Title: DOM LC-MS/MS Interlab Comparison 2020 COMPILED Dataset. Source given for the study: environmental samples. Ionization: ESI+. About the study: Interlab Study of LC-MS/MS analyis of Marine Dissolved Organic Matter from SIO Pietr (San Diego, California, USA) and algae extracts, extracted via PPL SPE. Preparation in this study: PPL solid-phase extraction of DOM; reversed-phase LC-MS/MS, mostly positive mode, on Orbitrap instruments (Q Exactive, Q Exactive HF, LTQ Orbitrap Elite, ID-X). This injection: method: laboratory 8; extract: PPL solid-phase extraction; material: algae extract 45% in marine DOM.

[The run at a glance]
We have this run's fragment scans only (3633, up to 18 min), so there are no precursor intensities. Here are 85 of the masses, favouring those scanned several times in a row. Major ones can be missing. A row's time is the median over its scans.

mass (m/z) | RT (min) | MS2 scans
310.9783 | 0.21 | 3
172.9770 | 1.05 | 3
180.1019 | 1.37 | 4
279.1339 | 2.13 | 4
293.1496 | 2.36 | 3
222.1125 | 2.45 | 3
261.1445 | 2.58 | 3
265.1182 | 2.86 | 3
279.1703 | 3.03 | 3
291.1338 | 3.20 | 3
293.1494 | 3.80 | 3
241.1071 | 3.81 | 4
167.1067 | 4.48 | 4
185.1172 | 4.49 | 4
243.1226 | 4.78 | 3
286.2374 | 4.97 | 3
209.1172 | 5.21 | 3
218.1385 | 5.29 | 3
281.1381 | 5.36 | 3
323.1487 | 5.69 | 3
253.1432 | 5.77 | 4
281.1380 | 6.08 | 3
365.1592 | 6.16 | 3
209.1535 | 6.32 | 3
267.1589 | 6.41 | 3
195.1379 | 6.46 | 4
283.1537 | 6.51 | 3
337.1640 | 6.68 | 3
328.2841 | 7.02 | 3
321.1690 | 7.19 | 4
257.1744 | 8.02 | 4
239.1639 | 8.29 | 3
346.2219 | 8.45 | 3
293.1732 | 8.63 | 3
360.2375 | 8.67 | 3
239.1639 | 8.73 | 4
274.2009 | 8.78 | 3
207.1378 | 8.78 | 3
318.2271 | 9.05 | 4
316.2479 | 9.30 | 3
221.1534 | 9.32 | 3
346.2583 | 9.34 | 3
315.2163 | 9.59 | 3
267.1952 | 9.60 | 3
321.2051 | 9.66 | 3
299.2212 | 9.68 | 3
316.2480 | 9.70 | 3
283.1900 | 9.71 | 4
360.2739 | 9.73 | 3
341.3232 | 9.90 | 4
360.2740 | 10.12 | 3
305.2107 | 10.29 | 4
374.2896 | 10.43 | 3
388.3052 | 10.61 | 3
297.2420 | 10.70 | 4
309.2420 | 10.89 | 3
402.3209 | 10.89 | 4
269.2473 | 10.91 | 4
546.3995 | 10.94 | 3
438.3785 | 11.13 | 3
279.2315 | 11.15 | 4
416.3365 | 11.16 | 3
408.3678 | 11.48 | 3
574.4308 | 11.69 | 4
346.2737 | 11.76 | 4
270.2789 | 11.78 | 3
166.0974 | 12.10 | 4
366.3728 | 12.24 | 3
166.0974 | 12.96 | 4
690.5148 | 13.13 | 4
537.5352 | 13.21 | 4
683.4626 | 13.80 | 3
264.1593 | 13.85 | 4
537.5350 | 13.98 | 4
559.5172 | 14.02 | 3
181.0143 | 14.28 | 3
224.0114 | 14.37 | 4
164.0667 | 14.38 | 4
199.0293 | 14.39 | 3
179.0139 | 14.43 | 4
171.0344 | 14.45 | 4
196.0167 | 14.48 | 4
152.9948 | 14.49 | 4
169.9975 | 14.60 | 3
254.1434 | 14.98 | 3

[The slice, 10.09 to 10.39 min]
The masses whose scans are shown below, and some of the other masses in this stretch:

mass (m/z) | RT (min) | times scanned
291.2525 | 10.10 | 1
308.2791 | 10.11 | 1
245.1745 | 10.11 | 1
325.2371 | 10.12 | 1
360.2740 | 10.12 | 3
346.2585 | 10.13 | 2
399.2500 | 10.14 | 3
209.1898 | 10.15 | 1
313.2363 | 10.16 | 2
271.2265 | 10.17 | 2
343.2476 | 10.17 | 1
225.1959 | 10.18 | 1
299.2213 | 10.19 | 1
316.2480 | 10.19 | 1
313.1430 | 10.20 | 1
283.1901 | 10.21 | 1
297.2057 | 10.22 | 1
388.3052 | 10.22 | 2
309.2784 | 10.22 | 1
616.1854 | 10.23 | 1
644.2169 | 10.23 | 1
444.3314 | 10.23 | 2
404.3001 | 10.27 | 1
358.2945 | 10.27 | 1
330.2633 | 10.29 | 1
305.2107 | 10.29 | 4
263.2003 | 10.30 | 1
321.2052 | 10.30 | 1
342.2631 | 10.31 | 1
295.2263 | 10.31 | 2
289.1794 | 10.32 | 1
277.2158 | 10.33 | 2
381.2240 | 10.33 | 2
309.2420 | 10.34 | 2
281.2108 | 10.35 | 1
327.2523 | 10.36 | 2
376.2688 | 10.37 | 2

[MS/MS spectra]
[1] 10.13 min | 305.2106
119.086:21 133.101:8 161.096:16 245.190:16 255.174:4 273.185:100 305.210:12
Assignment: Composition C19H29O3+; not identified further. Estimated probability 1.00.
Assigned peaks:
119.086: C9H11+ loss of C10H18O3
133.101: C10H13+ loss of C9H16O3
161.096: C11H13O+ loss of C8H16O2
245.190: C17H25O+ loss of C2H4O2
255.174: C18H23O+
273.185: C18H25O2+ loss of CH4O
305.210: C19H29O3+ (precursor)
Candidates for C19H28O3 [M+H]+, with the chance of each:
CCC=CC=C1C(=O)C=CC1CCCCCCCC(=O)OC, p=21%
not listed, p=79%

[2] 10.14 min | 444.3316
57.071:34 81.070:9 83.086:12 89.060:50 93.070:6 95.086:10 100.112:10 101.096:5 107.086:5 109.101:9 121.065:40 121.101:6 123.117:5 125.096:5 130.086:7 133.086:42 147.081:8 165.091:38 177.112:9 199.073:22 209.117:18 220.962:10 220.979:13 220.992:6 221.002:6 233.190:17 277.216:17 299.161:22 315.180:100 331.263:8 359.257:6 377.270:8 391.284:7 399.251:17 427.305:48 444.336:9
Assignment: Composition C24H46NO6+; not identified further. Estimated probability 1.00.
Assigned peaks:
57.071: C4H9+
81.070: C6H9+
83.086: C6H11+
93.070: C7H9+
95.086: C7H11+
101.096: C6H13O+
107.086: C8H11+
109.101: C8H13+
121.065: C8H9O+
121.101: C9H13+
123.117: C9H15+
125.096: C8H13O+
147.081: C10H11O+
165.091: C10H13O2+
209.117: C12H17O3+
233.190: C16H25O+
315.180: C16H27O6+ loss of C8H19N
331.263: C22H35O2+
377.270: C23H37O4+
391.284: C24H39O4+ loss of 2 H2O + NH3
427.305: C24H43O6+ loss of NH3
444.336: C24H46NO6+ (precursor)

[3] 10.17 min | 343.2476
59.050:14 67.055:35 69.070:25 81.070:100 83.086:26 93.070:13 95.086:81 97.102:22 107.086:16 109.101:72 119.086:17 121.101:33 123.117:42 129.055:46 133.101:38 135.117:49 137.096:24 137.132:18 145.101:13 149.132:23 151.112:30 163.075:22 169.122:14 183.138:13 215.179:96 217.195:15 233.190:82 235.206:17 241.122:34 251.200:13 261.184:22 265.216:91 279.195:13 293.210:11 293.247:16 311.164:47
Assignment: Composition C19H35O5+; not identified further. Estimated probability 1.00. Class: Fatty Acyls.
Assigned peaks:
59.050: C3H7O+
67.055: C5H7+
69.070: C5H9+
81.070: C6H9+
83.086: C6H11+
93.070: C7H9+
95.086: C7H11+
97.102: C7H13+
107.086: C8H11+
109.101: C8H13+
119.086: C9H11+
121.101: C9H13+
123.117: C9H15+
129.055: C6H9O3+
133.101: C10H13+
135.117: C10H15+
137.096: C9H13O+
137.132: C10H17+
145.101: C11H13+
149.132: C11H17+ loss of C8H18O5
151.112: C10H15O+ loss of C9H20O4
163.075: C10H11O2+
169.122: C10H17O2+ loss of C9H18O3
183.138: C11H19O2+ loss of C8H16O3
215.179: C16H23+
217.195: C16H25+
233.190: C16H25O+
235.206: C16H27O+ loss of C3H8O4
251.200: C16H27O2+ loss of C3H8O3
261.184: C17H25O2+
265.216: C17H29O2+ loss of C2H6O3
279.195: C17H27O3+

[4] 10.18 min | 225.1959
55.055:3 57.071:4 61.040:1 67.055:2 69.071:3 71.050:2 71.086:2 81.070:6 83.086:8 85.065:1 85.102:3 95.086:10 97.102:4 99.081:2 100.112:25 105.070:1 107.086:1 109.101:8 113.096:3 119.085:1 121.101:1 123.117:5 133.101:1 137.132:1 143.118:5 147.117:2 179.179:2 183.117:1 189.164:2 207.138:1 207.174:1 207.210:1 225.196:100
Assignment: Ion C13H25N2O+, likely [M+H]+ of C13H24N2O; structure open. Estimated probability 0.97.
Assigned peaks:
55.055: C4H7+ loss of C9H18N2O
57.071: C4H9+ loss of C9H16N2O
67.055: C5H7+ loss of C8H18N2O
69.071: C5H9+ loss of C8H16N2O
71.050: C4H7O+ loss of C9H18N2
71.086: C5H11+ loss of C8H14N2O
81.070: C6H9+ loss of C7H16N2O
83.086: C6H11+ loss of C7H14N2O
85.065: C5H9O+ loss of C8H16N2
85.102: C6H13+ loss of C7H12N2O
95.086: C7H11+ loss of C6H14N2O
97.102: C7H13+ loss of C6H12N2O
99.081: C6H11O+ loss of C7H14N2
100.112: C6H14N+ loss of C7H11NO
105.070: C8H9+
107.086: C8H11+ loss of C5H14N2O
109.101: C8H13+ loss of C5H12N2O
113.096: C7H13O+ loss of C6H12N2
119.085: C9H11+
121.101: C9H13+ loss of C4H12N2O
123.117: C9H15+ loss of C4H10N2O
133.101: C10H13+
137.132: C10H17+ loss of C3H8N2O
143.118: C7H15N2O+ loss of C6H10
147.117: C11H15+
225.196: C13H25N2O+ (precursor)
Candidates for C13H24N2O [M+H]+, with the chance of each:
Dicyclohexylurea, O=C(NC1CCCCC1)NC1CCCCC1, p=11%
not listed, p=89%

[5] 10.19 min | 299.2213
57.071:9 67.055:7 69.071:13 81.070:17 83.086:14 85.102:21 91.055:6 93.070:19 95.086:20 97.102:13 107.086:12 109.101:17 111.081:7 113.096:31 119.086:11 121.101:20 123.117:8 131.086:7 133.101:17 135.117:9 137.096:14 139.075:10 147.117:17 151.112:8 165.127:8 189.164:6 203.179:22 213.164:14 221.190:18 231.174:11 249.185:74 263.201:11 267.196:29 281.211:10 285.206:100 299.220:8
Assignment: Ion C17H31O4+, likely [M+H]+ of C17H30O4; structure open. Estimated probability 0.94.
Assigned peaks:
57.071: C4H9+
67.055: C5H7+
69.071: C5H9+
81.070: C6H9+
83.086: C6H11+
85.102: C6H13+
91.055: C7H7+
93.070: C7H9+
95.086: C7H11+
97.102: C7H13+
107.086: C8H11+ loss of C9H20O4
109.101: C8H13+ loss of C9H18O4
111.081: C7H11O+ loss of C10H20O3
113.096: C7H13O+ loss of C10H18O3
119.086: C9H11+
121.101: C9H13+ loss of C8H18O4
123.117: C9H15+ loss of C8H16O4
131.086: C10H11+
133.101: C10H13+
135.117: C10H15+ loss of C7H16O4
137.096: C9H13O+ loss of C8H18O3
139.075: C8H11O2+ loss of C9H20O2
147.117: C11H15+
151.112: C10H15O+ loss of C7H16O3
165.127: C11H17O+ loss of C6H14O3
189.164: C14H21+
203.179: C15H23+
213.164: C16H21+
221.190: C15H25O+ loss of C2H6O3
231.174: C16H23O+
249.185: C16H25O2+
263.201: C17H27O2+ loss of 2 H2O
267.196: C16H27O3+ loss of CH4O
281.211: C17H29O3+ loss of H2O
285.206: C16H29O4+ loss of CH2
299.220: C17H31O4+ (precursor)

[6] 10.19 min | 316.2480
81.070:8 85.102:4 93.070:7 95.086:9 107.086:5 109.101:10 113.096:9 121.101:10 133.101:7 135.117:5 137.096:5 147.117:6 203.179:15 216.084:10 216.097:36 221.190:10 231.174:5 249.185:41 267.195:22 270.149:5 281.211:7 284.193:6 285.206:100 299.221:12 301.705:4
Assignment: Appears at about the same time as scan 5, and together they fit one molecule, C17H30O4, as [M+H]+ there and [M+NH4]+ here. So this ion is probably C17H34NO4+.
Assigned peaks:
81.070: C6H9+
85.102: C6H13+
93.070: C7H9+
95.086: C7H11+
107.086: C8H11+
109.101: C8H13+
113.096: C7H13O+
121.101: C9H13+
133.101: C10H13+
135.117: C10H15+
137.096: C9H13O+
147.117: C11H15+
203.179: C15H23+
221.190: C15H25O+
231.174: C16H23O+
249.185: C16H25O2+
267.195: C16H27O3+
281.211: C17H29O3+ loss of H2O + NH3
285.206: C16H29O4+ loss of CH5N

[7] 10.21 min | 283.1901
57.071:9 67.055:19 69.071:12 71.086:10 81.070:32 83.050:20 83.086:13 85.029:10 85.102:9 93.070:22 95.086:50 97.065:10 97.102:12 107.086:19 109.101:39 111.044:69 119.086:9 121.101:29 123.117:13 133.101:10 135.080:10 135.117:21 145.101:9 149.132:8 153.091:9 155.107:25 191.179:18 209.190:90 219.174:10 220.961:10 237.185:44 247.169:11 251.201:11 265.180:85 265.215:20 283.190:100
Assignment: Composition C16H27O4+; not identified further. Estimated probability 1.00.
Assigned peaks:
57.071: C4H9+
67.055: C5H7+
69.071: C5H9+
71.086: C5H11+
81.070: C6H9+
83.050: C5H7O+
83.086: C6H11+
85.029: C4H5O2+ loss of C12H22O2
85.102: C6H13+ loss of C10H14O4
93.070: C7H9+ loss of C9H18O4
95.086: C7H11+ loss of C9H16O4
97.065: C6H9O+ loss of C10H18O3
97.102: C7H13+ loss of C9H14O4
107.086: C8H11+ loss of C8H16O4
109.101: C8H13+ loss of C8H14O4
111.044: C6H7O2+ loss of C10H20O2
119.086: C9H11+ loss of C7H16O4
121.101: C9H13+ loss of C7H14O4
123.117: C9H15+ loss of C7H12O4
133.101: C10H13+ loss of C6H14O4
135.080: C9H11O+ loss of C7H16O3
135.117: C10H15+ loss of C6H12O4
145.101: C11H13+
149.132: C11H17+ loss of C5H10O4
153.091: C9H13O2+ loss of C7H14O2
155.107: C9H15O2+ loss of C7H12O2
191.179: C14H23+ loss of C2H4O4
209.190: C14H25O+ loss of C2H2O3
237.185: C15H25O2+ loss of CH2O2
247.169: C16H23O2+ loss of 2 H2O
265.180: C16H25O3+ loss of H2O
283.190: C16H27O4+ (precursor)

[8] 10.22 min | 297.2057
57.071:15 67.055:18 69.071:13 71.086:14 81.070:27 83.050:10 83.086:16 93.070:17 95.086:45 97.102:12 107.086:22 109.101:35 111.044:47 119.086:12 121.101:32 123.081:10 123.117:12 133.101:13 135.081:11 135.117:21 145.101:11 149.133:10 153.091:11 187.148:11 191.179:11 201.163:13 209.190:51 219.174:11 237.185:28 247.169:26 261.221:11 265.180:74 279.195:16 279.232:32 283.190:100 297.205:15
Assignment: Composition C17H29O4+; not identified further. Estimated probability 0.97.
Assigned peaks:
57.071: C4H9+
67.055: C5H7+
69.071: C5H9+
71.086: C5H11+
81.070: C6H9+
83.050: C5H7O+
83.086: C6H11+
93.070: C7H9+
95.086: C7H11+
97.102: C7H13+
107.086: C8H11+ loss of C9H18O4
109.101: C8H13+ loss of C9H16O4
111.044: C6H7O2+ loss of C11H22O2
119.086: C9H11+ loss of C8H18O4
121.101: C9H13+ loss of C8H16O4
123.081: C8H11O+ loss of C9H18O3
123.117: C9H15+ loss of C8H14O4
133.101: C10H13+ loss of C7H16O4
135.081: C9H11O+ loss of C8H18O3
135.117: C10H15+ loss of C7H14O4
145.101: C11H13+
149.133: C11H17+ loss of C6H12O4
153.091: C9H13O2+ loss of C8H16O2
187.148: C14H19+
191.179: C14H23+ loss of C3H6O4
201.163: C15H21+
209.190: C14H25O+ loss of C3H4O3
219.174: C15H23O+ loss of C2H6O3
237.185: C15H25O2+ loss of C2H4O2
247.169: C16H23O2+
265.180: C16H25O3+ loss of CH4O
279.195: C17H27O3+ loss of H2O
283.190: C16H27O4+ loss of CH2
297.205: C17H29O4+ (precursor)

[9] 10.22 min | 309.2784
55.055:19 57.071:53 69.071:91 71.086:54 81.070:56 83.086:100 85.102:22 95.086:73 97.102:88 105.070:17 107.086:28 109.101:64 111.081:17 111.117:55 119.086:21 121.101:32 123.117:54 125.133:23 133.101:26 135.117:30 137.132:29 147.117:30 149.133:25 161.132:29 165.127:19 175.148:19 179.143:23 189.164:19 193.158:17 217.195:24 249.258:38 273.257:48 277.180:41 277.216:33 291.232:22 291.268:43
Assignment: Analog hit: FA 18:2 | [M+H]+ | delta +28.0313 | +C2H4. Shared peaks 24, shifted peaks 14. Ion C20H37O2+, neutral C20H36O2. Probably C2H4 more (chain two carbons longer, or two methyls); the site is not known. The scaffold is a hypothesis.
Assigned peaks:
57.071: C4H9+
69.071: C5H9+
71.086: C5H11+
81.070: C6H9+
83.086: C6H11+
85.102: C6H13+
95.086: C7H11+
97.102: C7H13+
105.070: C8H9+
107.086: C8H11+
109.101: C8H13+
111.081: C7H11O+ loss of C13H26O
111.117: C8H15+ loss of C12H22O2
119.086: C9H11+
121.101: C9H13+ loss of C11H24O2
123.117: C9H15+ loss of C11H22O2
125.133: C9H17+ loss of C11H20O2
133.101: C10H13+
135.117: C10H15+ loss of C10H22O2
137.132: C10H17+ loss of C10H20O2
147.117: C11H15+
149.133: C11H17+ loss of C9H20O2
161.132: C12H17+
165.127: C11H17O+ loss of C9H20O
179.143: C12H19O+ loss of C8H18O
193.158: C13H21O+ loss of C7H16O
249.258: C18H33+ loss of C2H4O2
273.257: C20H33+ loss of 2 H2O
291.268: C20H35O+ loss of H2O

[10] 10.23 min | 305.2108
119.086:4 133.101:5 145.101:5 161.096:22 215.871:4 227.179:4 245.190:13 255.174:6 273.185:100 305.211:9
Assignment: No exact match. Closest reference: Butaprost, CCCC1(C(O)CC=CC2C(O)CC(=O)C2CCCCCCC(=O)OC)CCC1 ([M+H-2H2O]+ 373.2737), shifted by -68.0626 (-C5H8). 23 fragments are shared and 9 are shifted. That gives C19H29O3+. Treat the relationship as a lead only.
Assigned peaks:
119.086: C9H11+ loss of C10H18O3
133.101: C10H13+ loss of C9H16O3
145.101: C11H13+ loss of C8H16O3
161.096: C11H13O+ loss of C8H16O2
227.179: C17H23+ loss of C2H6O3
245.190: C17H25O+ loss of C2H4O2
255.174: C18H23O+
273.185: C18H25O2+ loss of CH4O
305.211: C19H29O3+ (precursor)

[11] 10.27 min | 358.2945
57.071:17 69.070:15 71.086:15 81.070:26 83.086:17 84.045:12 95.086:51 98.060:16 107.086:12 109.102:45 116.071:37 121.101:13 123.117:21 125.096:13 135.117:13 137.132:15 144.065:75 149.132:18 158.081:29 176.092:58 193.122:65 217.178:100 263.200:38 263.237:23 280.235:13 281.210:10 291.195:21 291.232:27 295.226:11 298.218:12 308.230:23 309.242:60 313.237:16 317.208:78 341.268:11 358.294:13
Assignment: Tentative composition C20H40NO4+. Estimated probability 0.60.
Assigned peaks:
57.071: C4H9+
69.070: C5H9+
71.086: C5H11+
81.070: C6H9+
83.086: C6H11+
84.045: C4H6NO+
95.086: C7H11+
98.060: C5H8NO+
107.086: C8H11+
109.102: C8H13+
116.071: C5H10NO2+
121.101: C9H13+
123.117: C9H15+
125.096: C8H13O+
135.117: C10H15+
137.132: C10H17+
144.065: C6H10NO3+
149.132: C11H17+
158.081: C7H12NO3+
176.092: C7H14NO4+ loss of C13H26
193.122: C12H17O2+
263.200: C17H27O2+
263.237: C18H31O+
291.232: C19H31O2+
295.226: C18H31O3+
309.242: C19H33O3+
313.237: C18H33O4+ loss of C2H7N
341.268: C20H37O4+ loss of NH3
358.294: C20H40NO4+ (precursor)

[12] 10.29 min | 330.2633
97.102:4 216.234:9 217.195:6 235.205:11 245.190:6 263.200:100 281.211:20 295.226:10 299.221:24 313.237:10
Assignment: Composition C18H36NO4+; not identified further. Estimated probability 1.00.
Assigned peaks:
97.102: C7H13+
217.195: C16H25+
235.205: C16H27O+
245.190: C17H25O+
263.200: C17H27O2+
281.211: C17H29O3+
295.226: C18H31O3+ loss of H2O + NH3
299.221: C17H31O4+ loss of CH5N
313.237: C18H33O4+ loss of NH3

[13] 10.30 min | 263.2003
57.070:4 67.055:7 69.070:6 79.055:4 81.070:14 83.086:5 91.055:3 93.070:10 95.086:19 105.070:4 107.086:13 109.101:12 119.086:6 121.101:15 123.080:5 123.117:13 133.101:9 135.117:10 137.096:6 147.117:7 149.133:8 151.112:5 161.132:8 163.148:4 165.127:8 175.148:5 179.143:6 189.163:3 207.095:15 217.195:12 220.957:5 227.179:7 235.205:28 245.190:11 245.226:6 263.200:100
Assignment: Composition C17H27O2+; not identified further. Estimated probability 1.00.
Assigned peaks:
57.070: C4H9+
67.055: C5H7+ loss of C12H20O2
69.070: C5H9+ loss of C12H18O2
79.055: C6H7+ loss of C11H20O2
81.070: C6H9+ loss of C11H18O2
83.086: C6H11+ loss of C11H16O2
91.055: C7H7+ loss of C10H20O2
93.070: C7H9+ loss of C10H18O2
95.086: C7H11+ loss of C10H16O2
105.070: C8H9+ loss of C9H18O2
107.086: C8H11+ loss of C9H16O2
109.101: C8H13+ loss of C9H14O2
119.086: C9H11+ loss of C8H16O2
121.101: C9H13+ loss of C8H14O2
123.080: C8H11O+ loss of C9H16O
123.117: C9H15+ loss of C8H12O2
133.101: C10H13+ loss of C7H14O2
135.117: C10H15+ loss of C7H12O2
137.096: C9H13O+ loss of C8H14O
147.117: C11H15+ loss of C6H12O2
149.133: C11H17+ loss of C6H10O2
151.112: C10H15O+ loss of C7H12O
161.132: C12H17+ loss of C5H10O2
163.148: C12H19+ loss of C5H8O2
165.127: C11H17O+ loss of C6H10O
175.148: C13H19+ loss of C4H8O2
179.143: C12H19O+ loss of C5H8O
189.163: C14H21+ loss of C3H6O2
217.195: C16H25+ loss of CH2O2
227.179: C17H23+ loss of 2 H2O
235.205: C16H27O+ loss of CO
245.190: C17H25O+ loss of H2O
263.200: C17H27O2+ (precursor)

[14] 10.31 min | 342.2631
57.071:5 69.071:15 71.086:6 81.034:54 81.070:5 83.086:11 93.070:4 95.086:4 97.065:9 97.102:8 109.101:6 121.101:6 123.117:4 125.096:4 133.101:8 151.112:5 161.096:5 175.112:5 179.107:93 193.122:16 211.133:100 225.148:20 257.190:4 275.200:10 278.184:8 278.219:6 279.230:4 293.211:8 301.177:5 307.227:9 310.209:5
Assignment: Tentatively the lipid FA 18:3;O2 methyl ester (C19H32O4, [M+NH4]+). Estimated probability 0.67.
Assigned peaks:
57.071: C4H9+
69.071: C5H9+
71.086: C5H11+
81.034: C5H5O+
81.070: C6H9+
83.086: C6H11+
93.070: C7H9+
95.086: C7H11+
97.065: C6H9O+
97.102: C7H13+
109.101: C8H13+
121.101: C9H13+
123.117: C9H15+
125.096: C8H13O+
133.101: C10H13+
151.112: C10H15O+ loss of C9H21NO3
161.096: C11H13O+
175.112: C12H15O+
179.107: C11H15O2+
211.133: C12H19O3+ loss of C7H17NO
225.148: C13H21O3+ loss of C6H15NO
257.190: C18H25O+
275.200: C18H27O2+
293.211: C18H29O3+
307.227: C19H31O3+ loss of H2O + NH3

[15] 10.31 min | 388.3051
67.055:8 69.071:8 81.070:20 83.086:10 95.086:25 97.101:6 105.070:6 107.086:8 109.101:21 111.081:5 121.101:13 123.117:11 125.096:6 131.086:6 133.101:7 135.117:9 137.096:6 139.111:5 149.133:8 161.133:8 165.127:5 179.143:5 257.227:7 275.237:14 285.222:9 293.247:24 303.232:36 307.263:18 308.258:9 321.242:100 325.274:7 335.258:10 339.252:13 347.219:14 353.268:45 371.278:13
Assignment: Composition C21H42NO5+; not identified further. Estimated probability 1.00.
Assigned peaks:
67.055: C5H7+
69.071: C5H9+
81.070: C6H9+
83.086: C6H11+
95.086: C7H11+
97.101: C7H13+
105.070: C8H9+
107.086: C8H11+
109.101: C8H13+
111.081: C7H11O+
121.101: C9H13+
123.117: C9H15+
125.096: C8H13O+
131.086: C10H11+
133.101: C10H13+
135.117: C10H15+
137.096: C9H13O+
139.111: C9H15O+
149.133: C11H17+
161.133: C12H17+
165.127: C11H17O+
179.143: C12H19O+
257.227: C19H29+
275.237: C19H31O+
285.222: C20H29O+
293.247: C19H33O2+
303.232: C20H31O2+
307.263: C20H35O2+
308.258: C19H34NO2+
321.242: C20H33O3+
325.274: C20H37O3+ loss of CH5NO2
335.258: C21H35O3+ loss of 2 H2O + NH3
353.268: C21H37O4+ loss of H2O + NH3

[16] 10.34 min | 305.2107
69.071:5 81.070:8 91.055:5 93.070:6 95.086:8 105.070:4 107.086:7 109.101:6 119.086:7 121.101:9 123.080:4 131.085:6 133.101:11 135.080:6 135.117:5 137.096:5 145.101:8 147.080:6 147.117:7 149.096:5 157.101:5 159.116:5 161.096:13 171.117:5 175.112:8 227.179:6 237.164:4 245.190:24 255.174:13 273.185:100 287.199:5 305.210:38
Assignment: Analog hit: Butaprost | CCCC1(C(O)CC=CC2C(O)CC(=O)C2CCCCCCC(=O)OC)CCC1 | [M+H-2H2O]+ | delta -68.0626 | -C5H8. 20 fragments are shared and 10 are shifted. Ion formula C19H29O3+. The scaffold is a hypothesis.
Assigned peaks:
69.071: C5H9+
81.070: C6H9+
91.055: C7H7+
93.070: C7H9+
95.086: C7H11+
105.070: C8H9+
107.086: C8H11+ loss of C11H18O3
109.101: C8H13+ loss of C11H16O3
119.086: C9H11+ loss of C10H18O3
121.101: C9H13+ loss of C10H16O3
131.085: C10H11+ loss of C9H18O3
133.101: C10H13+ loss of C9H16O3
135.117: C10H15+ loss of C9H14O3
145.101: C11H13+ loss of C8H16O3
147.117: C11H15+ loss of C8H14O3
157.101: C12H13+ loss of C7H16O3
159.116: C12H15+ loss of C7H14O3
161.096: C11H13O+ loss of C8H16O2
171.117: C13H15+ loss of C6H14O3
175.112: C12H15O+ loss of C7H14O2
227.179: C17H23+ loss of C2H6O3
245.190: C17H25O+ loss of C2H4O2
255.174: C18H23O+
273.185: C18H25O2+ loss of CH4O
305.210: C19H29O3+ (precursor)

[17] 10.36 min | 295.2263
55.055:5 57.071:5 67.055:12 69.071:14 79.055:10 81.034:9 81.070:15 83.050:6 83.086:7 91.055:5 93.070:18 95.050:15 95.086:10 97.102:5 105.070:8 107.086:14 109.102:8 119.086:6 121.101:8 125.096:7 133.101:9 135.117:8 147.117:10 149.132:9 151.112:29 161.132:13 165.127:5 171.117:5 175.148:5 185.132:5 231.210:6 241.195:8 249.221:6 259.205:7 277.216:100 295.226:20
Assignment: Composition C18H31O3+; not identified further. Estimated probability 1.00.
Assigned peaks:
55.055: C4H7+
57.071: C4H9+
67.055: C5H7+
69.071: C5H9+
79.055: C6H7+
81.034: C5H5O+
81.070: C6H9+
83.050: C5H7O+
83.086: C6H11+
91.055: C7H7+
93.070: C7H9+
95.050: C6H7O+
95.086: C7H11+
97.102: C7H13+ loss of C11H18O3
105.070: C8H9+ loss of C10H22O3
107.086: C8H11+ loss of C10H20O3
109.102: C8H13+ loss of C10H18O3
119.086: C9H11+ loss of C9H20O3
121.101: C9H13+ loss of C9H18O3
125.096: C8H13O+ loss of C10H18O2
133.101: C10H13+ loss of C8H18O3
135.117: C10H15+ loss of C8H16O3
147.117: C11H15+ loss of C7H16O3
149.132: C11H17+ loss of C7H14O3
151.112: C10H15O+ loss of C8H16O2
161.132: C12H17+ loss of C6H14O3
165.127: C11H17O+ loss of C7H14O2
175.148: C13H19+ loss of C5H12O3
231.210: C17H27+ loss of CH2O2 + H2O
241.195: C18H25+ loss of 3 H2O
249.221: C17H29O+ loss of CH2O2
259.205: C18H27O+ loss of 2 H2O
277.216: C18H29O2+ loss of H2O
295.226: C18H31O3+ (precursor)

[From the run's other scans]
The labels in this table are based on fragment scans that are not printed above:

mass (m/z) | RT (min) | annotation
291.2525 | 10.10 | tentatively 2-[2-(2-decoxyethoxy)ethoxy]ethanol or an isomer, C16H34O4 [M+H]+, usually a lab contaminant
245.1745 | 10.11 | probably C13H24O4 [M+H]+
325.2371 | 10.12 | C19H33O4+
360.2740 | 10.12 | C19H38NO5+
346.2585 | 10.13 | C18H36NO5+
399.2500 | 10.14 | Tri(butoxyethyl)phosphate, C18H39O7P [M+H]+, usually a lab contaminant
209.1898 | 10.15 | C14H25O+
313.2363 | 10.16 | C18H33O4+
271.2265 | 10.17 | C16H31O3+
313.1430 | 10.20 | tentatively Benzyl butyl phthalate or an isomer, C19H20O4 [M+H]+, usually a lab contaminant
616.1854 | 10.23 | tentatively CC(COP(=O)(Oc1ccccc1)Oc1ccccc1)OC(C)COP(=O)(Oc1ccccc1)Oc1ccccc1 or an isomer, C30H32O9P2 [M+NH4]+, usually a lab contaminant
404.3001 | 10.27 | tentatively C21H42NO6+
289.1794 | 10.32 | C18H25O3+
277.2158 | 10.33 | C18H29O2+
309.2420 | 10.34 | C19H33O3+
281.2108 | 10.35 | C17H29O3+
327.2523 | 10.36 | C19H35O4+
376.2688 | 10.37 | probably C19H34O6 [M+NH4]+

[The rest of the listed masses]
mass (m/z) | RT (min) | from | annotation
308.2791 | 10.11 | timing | probably [M+NH4]+ of the molecule that gives 291.2525 (tentatively 2-[2-(2-decoxyethoxy)ethoxy]ethanol or an isomer), usually a lab contaminant
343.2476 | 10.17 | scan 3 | C19H35O5+
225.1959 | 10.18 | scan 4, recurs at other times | probably C13H24N2O [M+H]+ (perhaps background, or a peak's tail)
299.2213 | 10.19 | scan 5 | probably C17H30O4 [M+H]+
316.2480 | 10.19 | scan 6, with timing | probably [M+NH4]+ of the molecule that gives 299.2213 (C17H30O4)
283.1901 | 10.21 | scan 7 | C16H27O4+
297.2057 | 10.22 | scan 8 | C17H29O4+
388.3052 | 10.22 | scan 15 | C21H42NO5+
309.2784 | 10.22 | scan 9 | probably C20H36O2 [M+H]+
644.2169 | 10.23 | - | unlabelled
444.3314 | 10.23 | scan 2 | C24H46NO6+
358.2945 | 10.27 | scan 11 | tentatively C20H40NO4+
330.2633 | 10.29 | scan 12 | C18H36NO4+
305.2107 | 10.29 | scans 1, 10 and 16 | C19H29O3+
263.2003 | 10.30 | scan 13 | C17H27O2+
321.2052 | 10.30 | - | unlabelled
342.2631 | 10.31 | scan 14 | tentatively FA 18:3;O2 methyl ester, C19H32O4 [M+NH4]+
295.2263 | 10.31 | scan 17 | C18H31O3+
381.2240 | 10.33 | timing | probably [M+Na]+ of the molecule that gives 376.2688 (C19H34O6)

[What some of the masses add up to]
- At 10.10 min, 2 masses probably come from one molecule, tentatively 2-[2-(2-decoxyethoxy)ethoxy]ethanol or an isomer (C16H34O4), usually a lab contaminant: 291.2525 [M+H]+ and 308.2791 [M+NH4]+.
- At 10.19 min, 2 masses probably come from one molecule, C17H30O4: 299.2213 [M+H]+ and 316.2480 [M+NH4]+.
- At 10.37 min, 2 masses probably come from one molecule, C19H34O6: 376.2688 [M+NH4]+ and 381.2240 [M+Na]+.